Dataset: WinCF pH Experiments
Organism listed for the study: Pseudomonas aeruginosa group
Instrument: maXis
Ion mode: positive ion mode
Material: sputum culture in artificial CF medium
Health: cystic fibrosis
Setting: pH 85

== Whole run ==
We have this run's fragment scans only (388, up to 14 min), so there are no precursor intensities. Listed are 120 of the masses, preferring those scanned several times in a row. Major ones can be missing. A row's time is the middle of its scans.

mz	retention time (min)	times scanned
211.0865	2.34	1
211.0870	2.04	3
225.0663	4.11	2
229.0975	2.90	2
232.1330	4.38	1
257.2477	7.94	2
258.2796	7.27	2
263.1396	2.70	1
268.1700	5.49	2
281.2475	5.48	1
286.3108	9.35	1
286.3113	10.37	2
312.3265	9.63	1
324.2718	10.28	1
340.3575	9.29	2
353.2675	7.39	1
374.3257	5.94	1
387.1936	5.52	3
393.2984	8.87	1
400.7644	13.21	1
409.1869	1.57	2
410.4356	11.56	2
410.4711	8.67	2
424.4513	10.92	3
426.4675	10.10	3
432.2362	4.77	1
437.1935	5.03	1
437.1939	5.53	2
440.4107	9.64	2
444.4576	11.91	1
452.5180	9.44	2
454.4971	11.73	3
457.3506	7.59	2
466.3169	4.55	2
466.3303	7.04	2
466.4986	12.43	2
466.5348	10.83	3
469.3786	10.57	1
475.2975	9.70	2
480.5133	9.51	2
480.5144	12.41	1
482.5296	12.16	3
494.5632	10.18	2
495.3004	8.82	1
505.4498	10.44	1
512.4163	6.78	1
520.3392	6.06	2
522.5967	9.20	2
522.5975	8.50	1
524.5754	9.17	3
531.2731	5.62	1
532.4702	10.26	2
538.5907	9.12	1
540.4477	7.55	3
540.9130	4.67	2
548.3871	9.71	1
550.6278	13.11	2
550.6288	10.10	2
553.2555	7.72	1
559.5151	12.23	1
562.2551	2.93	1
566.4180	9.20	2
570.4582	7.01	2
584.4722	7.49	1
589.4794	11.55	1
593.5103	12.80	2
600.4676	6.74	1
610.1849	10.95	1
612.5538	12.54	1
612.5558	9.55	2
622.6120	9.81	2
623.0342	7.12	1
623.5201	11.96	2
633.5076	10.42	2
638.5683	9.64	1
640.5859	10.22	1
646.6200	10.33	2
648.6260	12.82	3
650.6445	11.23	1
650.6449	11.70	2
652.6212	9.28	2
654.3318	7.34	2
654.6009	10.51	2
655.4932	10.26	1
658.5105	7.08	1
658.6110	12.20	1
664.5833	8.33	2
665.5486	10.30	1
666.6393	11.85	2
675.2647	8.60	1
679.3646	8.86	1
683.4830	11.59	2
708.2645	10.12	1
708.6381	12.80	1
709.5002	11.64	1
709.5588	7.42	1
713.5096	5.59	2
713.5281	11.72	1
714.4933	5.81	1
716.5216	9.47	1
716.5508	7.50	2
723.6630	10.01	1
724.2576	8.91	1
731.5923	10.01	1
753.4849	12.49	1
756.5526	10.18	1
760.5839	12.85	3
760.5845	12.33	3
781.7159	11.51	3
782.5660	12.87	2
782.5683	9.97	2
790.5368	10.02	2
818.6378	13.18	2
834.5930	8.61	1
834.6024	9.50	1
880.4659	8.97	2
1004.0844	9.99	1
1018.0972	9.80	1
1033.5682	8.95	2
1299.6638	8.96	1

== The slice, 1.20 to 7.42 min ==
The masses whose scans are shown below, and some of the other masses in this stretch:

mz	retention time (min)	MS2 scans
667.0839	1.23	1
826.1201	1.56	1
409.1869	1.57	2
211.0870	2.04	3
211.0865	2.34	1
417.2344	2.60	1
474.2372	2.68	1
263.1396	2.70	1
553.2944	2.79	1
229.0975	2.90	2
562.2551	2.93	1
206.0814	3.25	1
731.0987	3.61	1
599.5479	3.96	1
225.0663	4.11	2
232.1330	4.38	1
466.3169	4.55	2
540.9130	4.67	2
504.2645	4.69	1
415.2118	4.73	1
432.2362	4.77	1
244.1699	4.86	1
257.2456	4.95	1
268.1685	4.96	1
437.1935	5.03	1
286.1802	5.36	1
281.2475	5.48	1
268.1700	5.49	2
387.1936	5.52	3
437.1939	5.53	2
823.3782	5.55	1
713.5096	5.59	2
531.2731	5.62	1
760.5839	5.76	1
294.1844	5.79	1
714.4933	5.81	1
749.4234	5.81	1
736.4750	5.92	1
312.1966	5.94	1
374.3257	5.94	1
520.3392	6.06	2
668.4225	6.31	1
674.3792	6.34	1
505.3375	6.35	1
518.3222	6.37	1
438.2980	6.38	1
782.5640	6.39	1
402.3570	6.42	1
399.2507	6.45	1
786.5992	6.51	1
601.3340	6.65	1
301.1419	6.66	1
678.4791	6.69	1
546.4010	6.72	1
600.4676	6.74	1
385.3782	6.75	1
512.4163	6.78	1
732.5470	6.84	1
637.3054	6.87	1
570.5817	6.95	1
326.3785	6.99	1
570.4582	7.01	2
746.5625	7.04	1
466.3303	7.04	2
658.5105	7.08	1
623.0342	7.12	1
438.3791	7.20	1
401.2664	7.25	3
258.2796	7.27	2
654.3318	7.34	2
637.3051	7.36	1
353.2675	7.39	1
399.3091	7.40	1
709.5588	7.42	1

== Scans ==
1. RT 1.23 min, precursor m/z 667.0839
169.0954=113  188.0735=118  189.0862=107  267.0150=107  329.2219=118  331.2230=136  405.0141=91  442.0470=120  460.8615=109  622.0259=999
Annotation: Neutral losses: C2H7N to 622.0259.

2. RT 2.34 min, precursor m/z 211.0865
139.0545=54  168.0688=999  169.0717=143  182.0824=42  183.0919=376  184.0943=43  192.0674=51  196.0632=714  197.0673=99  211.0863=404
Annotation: Putatively Pyocyanin (C13H10N2O, [M+H]+): Cn1c2cccc(=O)c-2nc2ccccc21. Class: Organoheterocyclic compounds > Diazanaphthalenes.
Peaks:
- m/z 211.0863 precursor
- m/z 196.0632 C12H8N2O+•
- m/z 183.0919 C12H11N2+
- m/z 168.0688 C11H8N2+•

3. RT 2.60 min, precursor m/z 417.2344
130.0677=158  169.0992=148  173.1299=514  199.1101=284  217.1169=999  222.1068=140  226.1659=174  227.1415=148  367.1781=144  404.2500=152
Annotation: Not annotated.

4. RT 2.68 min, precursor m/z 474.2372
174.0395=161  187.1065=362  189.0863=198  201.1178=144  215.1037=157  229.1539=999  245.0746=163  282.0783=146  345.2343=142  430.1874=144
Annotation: Unknown.

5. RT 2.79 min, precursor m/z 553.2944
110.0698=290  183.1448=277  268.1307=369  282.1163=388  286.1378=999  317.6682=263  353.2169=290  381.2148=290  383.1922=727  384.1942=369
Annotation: No annotation.

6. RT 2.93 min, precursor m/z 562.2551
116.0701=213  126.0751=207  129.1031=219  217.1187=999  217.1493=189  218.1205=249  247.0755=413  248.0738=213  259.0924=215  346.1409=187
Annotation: Fragments with one fitting formula: 129.1031 C6H13N2O+, 116.0701 C5H10NO2+.

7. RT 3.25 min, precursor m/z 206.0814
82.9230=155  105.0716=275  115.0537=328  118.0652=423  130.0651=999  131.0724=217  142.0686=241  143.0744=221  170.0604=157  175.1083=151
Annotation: [M+H]+ of C11H11NO3; best candidate, uncertain: Indolelactic acid, O=C(O)C(O)Cc1c[nH]c2ccccc12.

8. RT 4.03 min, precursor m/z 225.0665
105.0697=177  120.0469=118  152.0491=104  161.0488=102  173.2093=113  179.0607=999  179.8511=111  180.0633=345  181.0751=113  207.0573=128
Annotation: Likely formula C13H8N2O2 ([M+H]+, ion C13H9N2O2+). Confidence 0.91.
Peaks:
- m/z 181.0751 C12H9N2+
- m/z 179.0607 C12H7N2+
- m/z 152.0491 C11H6N+
Structure candidates for C13H8N2O2 [M+H]+, most likely first:
- phenazine-1-carboxylic acid, O=C(O)c1cccc2nc3ccccc3nc12: 0.32
- phenazine-2-carboxylic acid, O=C(O)c1ccc2nc3ccccc3nc2c1: 0.04
- other: 0.64

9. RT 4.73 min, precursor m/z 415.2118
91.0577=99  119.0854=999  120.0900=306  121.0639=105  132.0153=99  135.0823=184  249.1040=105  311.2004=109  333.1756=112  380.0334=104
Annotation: Composition C24H31O6+; not identified further. Confidence 0.93.
Peaks:
- m/z 311.2004 C21H27O2+
- m/z 121.0639 C8H9O+
- m/z 119.0854 C9H11+

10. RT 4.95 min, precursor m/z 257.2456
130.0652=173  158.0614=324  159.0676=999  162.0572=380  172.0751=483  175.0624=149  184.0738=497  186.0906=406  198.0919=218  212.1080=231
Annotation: Unknown.

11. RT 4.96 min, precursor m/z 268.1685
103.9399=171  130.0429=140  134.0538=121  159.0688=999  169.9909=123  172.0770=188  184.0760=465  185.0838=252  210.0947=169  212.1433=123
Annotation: No annotation.

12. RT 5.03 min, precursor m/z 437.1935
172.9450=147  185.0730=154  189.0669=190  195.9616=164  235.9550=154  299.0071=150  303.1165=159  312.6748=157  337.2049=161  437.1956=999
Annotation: Best ion formula, uncertain: C24H30NaO6+. This scan alone may not settle the call. Much of the strong signal is not assigned to this ion.

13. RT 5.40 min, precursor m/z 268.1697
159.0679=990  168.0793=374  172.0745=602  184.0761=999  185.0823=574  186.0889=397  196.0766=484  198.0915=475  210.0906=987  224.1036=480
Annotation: Tentative formulas, best first: C18H22NO+, score 0.91. The first would be C18H21NO as [M+H]+. Assuming C18H22NO+: peaks explained: 210.0906 C14H12NO+, 198.0915 C13H12NO+, 196.0766 C13H10NO+, 184.0761 C12H10NO+, 172.0745 C11H10NO+.

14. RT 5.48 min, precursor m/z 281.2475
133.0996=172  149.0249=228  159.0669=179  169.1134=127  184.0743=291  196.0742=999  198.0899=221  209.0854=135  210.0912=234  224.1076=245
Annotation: Best ion formula, uncertain: C18H33O2+. Much of the strong signal is not assigned to this ion.

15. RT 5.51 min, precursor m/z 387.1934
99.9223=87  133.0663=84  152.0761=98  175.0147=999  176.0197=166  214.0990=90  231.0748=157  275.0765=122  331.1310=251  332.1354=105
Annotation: Likely formula C21H26N2O5 ([M+H]+, ion C21H27N2O5+). This scan alone may not settle the call. Confidence 0.81.
Peaks:
- m/z 231.0748 C12H11N2O3+

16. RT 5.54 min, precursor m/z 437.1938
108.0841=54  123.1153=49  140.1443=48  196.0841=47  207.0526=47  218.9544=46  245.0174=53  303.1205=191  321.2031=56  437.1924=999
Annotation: Best ion formula, uncertain: C24H30NaO6+. This scan alone may not settle the call.

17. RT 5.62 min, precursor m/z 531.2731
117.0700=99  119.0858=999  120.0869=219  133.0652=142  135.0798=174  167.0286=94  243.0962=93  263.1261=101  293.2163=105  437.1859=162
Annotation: Fragments with one fitting formula: 119.0858 C9H11+, 117.0700 C9H9+.

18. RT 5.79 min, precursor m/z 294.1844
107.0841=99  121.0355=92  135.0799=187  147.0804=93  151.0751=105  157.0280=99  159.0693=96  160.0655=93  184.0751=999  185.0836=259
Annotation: Tentative formulas, best first: C20H24NO+, score 0.80. The first would be C20H23NO as [M+H]+. Assuming C20H24NO+: peaks explained: 184.0751 C12H10NO+, 147.0804 C10H11O+, 135.0799 C9H11O+.

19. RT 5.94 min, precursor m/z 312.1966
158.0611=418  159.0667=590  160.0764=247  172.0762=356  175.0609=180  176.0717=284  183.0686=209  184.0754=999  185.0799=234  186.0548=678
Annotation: Tentative formulas, best first: C20H26NO2+, score 0.85. The first would be C20H25NO2 as [M+H]+. Assuming C20H26NO2+: fragment formulas: 186.0548 C11H8NO2+, 184.0754 C12H10NO+, 172.0762 C11H10NO+, 160.0764 C10H10NO+.

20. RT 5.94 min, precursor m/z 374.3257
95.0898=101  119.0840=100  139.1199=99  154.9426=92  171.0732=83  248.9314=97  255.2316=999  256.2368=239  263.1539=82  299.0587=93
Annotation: Best ion formula, uncertain: C21H44NO4+. Confidence 0.81.
Peaks:
- m/z 255.2316 C16H31O2+

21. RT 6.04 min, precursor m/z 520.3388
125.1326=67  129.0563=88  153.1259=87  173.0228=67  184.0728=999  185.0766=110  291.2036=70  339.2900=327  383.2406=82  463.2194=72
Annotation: A weak lead: LPC 18:2, C26H50NO7P, [M+H]+. Confidence 0.57.
Peaks:
- m/z 339.2900 C21H39O3+
- m/z 184.0728 C5H15NO4P+
- m/z 125.1326 C9H17+

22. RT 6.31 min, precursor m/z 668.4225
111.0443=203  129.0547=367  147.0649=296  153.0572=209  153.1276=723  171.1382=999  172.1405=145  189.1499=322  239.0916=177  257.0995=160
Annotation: Composition C32H62NO13+; not identified further. Confidence 1.00.
Peaks:
- m/z 239.0916 C12H15O5+
- m/z 189.1499 C13H19N+•
- m/z 171.1382 C10H19O2+
- m/z 153.1276 C10H17O+
- m/z 153.0572 C11H7N+•
- m/z 147.0649 C6H11O4+
- m/z 129.0547 C6H9O3+
- m/z 111.0443 C6H7O2+

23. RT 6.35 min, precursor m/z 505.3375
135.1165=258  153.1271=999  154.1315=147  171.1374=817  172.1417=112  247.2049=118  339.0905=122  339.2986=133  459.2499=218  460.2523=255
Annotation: [M+H]+ of C26H48O9; probably Rha-C10-C10, CCCCCCCC(CC(=O)O)OC(=O)CC(CCCCCCC)OC1OC(C)C(O)C(O)C1O or a near isomer. Confidence 0.72.
Peaks:
- m/z 247.2049 C17H27O+
- m/z 171.1374 C10H19O2+
- m/z 153.1271 C10H17O+
- m/z 135.1165 C10H15+
Structure candidates for C26H48O9 [M+H]+, most likely first:
- Rha-C10-C10, CCCCCCCC(CC(=O)O)OC(=O)CC(CCCCCCC)OC1OC(C)C(O)C(O)C1O: 0.39
- CCCCCCCCC(OC(=O)CC(CCCCCCC)OC1OC(C)C(O)C(O)C1O)C(=O)O: 0.05
- CCCCCCCCCCCC(CC(=O)O)OC(=O)CC(CCC)OC1OC(C)C(O)C(O)C1O: 0.05
- other: 0.51

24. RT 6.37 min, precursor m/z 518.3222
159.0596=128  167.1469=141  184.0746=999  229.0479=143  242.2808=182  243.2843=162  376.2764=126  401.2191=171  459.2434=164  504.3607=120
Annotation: Best ion formula, uncertain: C24H50NNaO7P+.

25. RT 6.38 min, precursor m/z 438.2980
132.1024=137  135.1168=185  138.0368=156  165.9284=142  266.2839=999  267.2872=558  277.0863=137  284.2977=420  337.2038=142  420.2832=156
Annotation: Best ion formula, uncertain: C21H45NO6P+.

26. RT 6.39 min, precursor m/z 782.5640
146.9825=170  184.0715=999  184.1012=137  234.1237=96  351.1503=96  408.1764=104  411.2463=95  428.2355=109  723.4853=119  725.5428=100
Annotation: Best ion formula, uncertain: C44H81NO8P+. This scan alone may not settle the call.

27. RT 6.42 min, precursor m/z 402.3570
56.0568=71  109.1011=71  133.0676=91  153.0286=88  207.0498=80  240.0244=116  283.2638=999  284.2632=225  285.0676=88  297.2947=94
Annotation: Best ion formula, uncertain: C23H48NO4+. Confidence 0.59.
Peaks:
- m/z 283.2638 C18H35O2+
- m/z 109.1011 C8H13+

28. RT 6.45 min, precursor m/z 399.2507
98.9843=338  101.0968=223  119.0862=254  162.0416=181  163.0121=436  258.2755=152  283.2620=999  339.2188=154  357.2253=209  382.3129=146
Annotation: Best ion formula, uncertain: C18H40O7P+. This scan alone may not settle the call. Much of the strong signal is not assigned to this ion.

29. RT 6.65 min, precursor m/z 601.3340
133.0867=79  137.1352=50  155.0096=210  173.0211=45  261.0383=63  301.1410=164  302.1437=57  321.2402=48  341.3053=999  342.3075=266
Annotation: Lipid LPI 18:0 (C27H53O12P, [M+H]+); chains and positions are not fixed. Confidence 0.92.
Peaks:
- m/z 341.3053 C21H41O3+
- m/z 321.2402 C20H33O3+
- m/z 301.1410 C11H26O7P+
- m/z 173.0211 C3H10O6P+
- m/z 155.0096 C3H8O5P+
- m/z 133.0867 C6H13O3+

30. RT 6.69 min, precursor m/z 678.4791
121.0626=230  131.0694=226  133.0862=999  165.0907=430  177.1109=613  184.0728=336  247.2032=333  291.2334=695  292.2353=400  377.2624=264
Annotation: Fragments with one fitting formula: 133.0862 C6H13O3+. Commonly read as 133.0862 (polyethylene glycol unit), though other structures fit.

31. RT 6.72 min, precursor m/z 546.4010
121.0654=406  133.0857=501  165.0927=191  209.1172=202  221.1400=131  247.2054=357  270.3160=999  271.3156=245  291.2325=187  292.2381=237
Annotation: Best ion formula, uncertain: C29H56NO8+. Confidence 0.74.
Peaks:
- m/z 292.2381 C19H32O2+•
- m/z 291.2325 C19H31O2+
- m/z 270.3160 C18H40N+
- m/z 247.2054 C17H27O+
- m/z 209.1172 C12H17O3+
- m/z 121.0654 C8H9O+

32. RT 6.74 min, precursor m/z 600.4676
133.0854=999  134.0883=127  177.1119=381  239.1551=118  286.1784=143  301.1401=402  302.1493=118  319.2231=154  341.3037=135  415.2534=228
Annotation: Tentatively Polidocanol, CCCCCCCCCCCCOCCOCCOCCOCCOCCOCCOCCOCCOCCO or a related isomer (C30H62O10, [M+NH4]+). Confidence 0.56. Class: Organooxygen compounds.
Peaks:
- m/z 415.2534 C18H39O10+
- m/z 286.1784 C18H24NO2+
- m/z 177.1119 C8H17O4+
- m/z 133.0854 C6H13O3+

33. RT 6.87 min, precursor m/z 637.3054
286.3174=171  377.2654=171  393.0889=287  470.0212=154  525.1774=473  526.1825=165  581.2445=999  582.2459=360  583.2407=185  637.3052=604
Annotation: Neutral losses: C4H8 to 581.2445.

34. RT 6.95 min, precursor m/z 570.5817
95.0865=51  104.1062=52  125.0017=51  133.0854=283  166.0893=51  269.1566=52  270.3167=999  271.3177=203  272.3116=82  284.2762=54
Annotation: Best ion formula, uncertain: C36H76NO3+. Confidence 0.82.
Peaks:
- m/z 270.3167 C18H40N+

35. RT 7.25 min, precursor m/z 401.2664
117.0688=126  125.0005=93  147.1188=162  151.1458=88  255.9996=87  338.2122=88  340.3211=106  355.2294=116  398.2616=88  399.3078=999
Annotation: Unassigned.

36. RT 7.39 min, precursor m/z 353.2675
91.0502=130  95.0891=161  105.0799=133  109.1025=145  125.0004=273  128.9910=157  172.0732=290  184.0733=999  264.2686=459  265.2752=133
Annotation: Unassigned.

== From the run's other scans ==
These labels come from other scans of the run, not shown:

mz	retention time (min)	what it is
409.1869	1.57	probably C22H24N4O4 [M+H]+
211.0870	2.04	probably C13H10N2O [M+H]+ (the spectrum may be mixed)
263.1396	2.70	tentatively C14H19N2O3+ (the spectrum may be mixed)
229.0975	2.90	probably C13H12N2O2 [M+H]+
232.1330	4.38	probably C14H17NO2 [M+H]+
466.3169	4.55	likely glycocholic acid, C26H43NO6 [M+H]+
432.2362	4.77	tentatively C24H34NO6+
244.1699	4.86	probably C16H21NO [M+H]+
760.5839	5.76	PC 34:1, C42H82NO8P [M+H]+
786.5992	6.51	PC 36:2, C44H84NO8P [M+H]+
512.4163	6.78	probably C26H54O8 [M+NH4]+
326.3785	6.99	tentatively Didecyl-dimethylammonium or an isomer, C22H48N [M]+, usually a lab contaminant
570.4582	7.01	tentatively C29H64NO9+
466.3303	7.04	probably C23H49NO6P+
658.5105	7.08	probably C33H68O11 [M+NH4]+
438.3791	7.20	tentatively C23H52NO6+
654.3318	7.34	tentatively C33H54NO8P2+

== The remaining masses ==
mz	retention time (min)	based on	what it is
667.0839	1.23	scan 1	unlabelled
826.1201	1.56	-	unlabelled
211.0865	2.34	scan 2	putatively Pyocyanin, C13H10N2O [M+H]+
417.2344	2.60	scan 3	unlabelled
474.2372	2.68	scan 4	unlabelled
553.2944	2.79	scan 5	unlabelled
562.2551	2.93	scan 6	unlabelled
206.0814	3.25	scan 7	tentatively Indolelactic acid, C11H11NO3 [M+H]+
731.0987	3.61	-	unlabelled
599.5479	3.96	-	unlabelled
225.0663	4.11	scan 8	probably C13H8N2O2 [M+H]+
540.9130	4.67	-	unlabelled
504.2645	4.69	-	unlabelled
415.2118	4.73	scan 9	C24H31O6+
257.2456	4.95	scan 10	unlabelled
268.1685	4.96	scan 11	unlabelled
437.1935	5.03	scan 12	tentatively C24H30NaO6+ (the spectrum may be mixed)
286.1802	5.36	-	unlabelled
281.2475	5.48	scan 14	tentatively C18H33O2+ (the spectrum may be mixed)
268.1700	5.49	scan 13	unlabelled
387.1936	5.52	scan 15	probably C21H26N2O5 [M+H]+
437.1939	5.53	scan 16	tentatively C24H30NaO6+
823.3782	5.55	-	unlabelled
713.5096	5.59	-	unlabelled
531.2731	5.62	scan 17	unlabelled
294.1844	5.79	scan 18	unlabelled
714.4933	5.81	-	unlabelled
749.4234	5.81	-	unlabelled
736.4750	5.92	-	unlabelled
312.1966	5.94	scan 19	unlabelled
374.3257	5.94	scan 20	tentatively C21H44NO4+
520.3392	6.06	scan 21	tentatively LPC 18:2, C26H50NO7P [M+H]+
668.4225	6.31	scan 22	C32H62NO13+
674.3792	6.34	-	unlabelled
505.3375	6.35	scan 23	likely Rha-C10-C10 or an isomer, C26H48O9 [M+H]+
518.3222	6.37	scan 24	tentatively C24H50NNaO7P+
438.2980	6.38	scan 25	tentatively C21H45NO6P+
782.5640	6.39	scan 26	tentatively C44H81NO8P+
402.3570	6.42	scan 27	tentatively C23H48NO4+
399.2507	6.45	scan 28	tentatively C18H40O7P+ (the spectrum may be mixed)
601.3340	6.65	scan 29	LPI 18:0, C27H53O12P [M+H]+
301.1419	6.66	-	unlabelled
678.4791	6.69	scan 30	unlabelled
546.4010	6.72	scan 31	tentatively C29H56NO8+
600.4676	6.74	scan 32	tentatively Polidocanol or an isomer, C30H62O10 [M+NH4]+, usually a lab contaminant
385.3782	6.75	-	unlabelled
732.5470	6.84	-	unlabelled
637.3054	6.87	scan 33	unlabelled
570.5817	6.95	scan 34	tentatively C36H76NO3+
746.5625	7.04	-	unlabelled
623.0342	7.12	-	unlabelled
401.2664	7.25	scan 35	unlabelled
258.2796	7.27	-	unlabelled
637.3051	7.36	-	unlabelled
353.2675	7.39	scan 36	unlabelled
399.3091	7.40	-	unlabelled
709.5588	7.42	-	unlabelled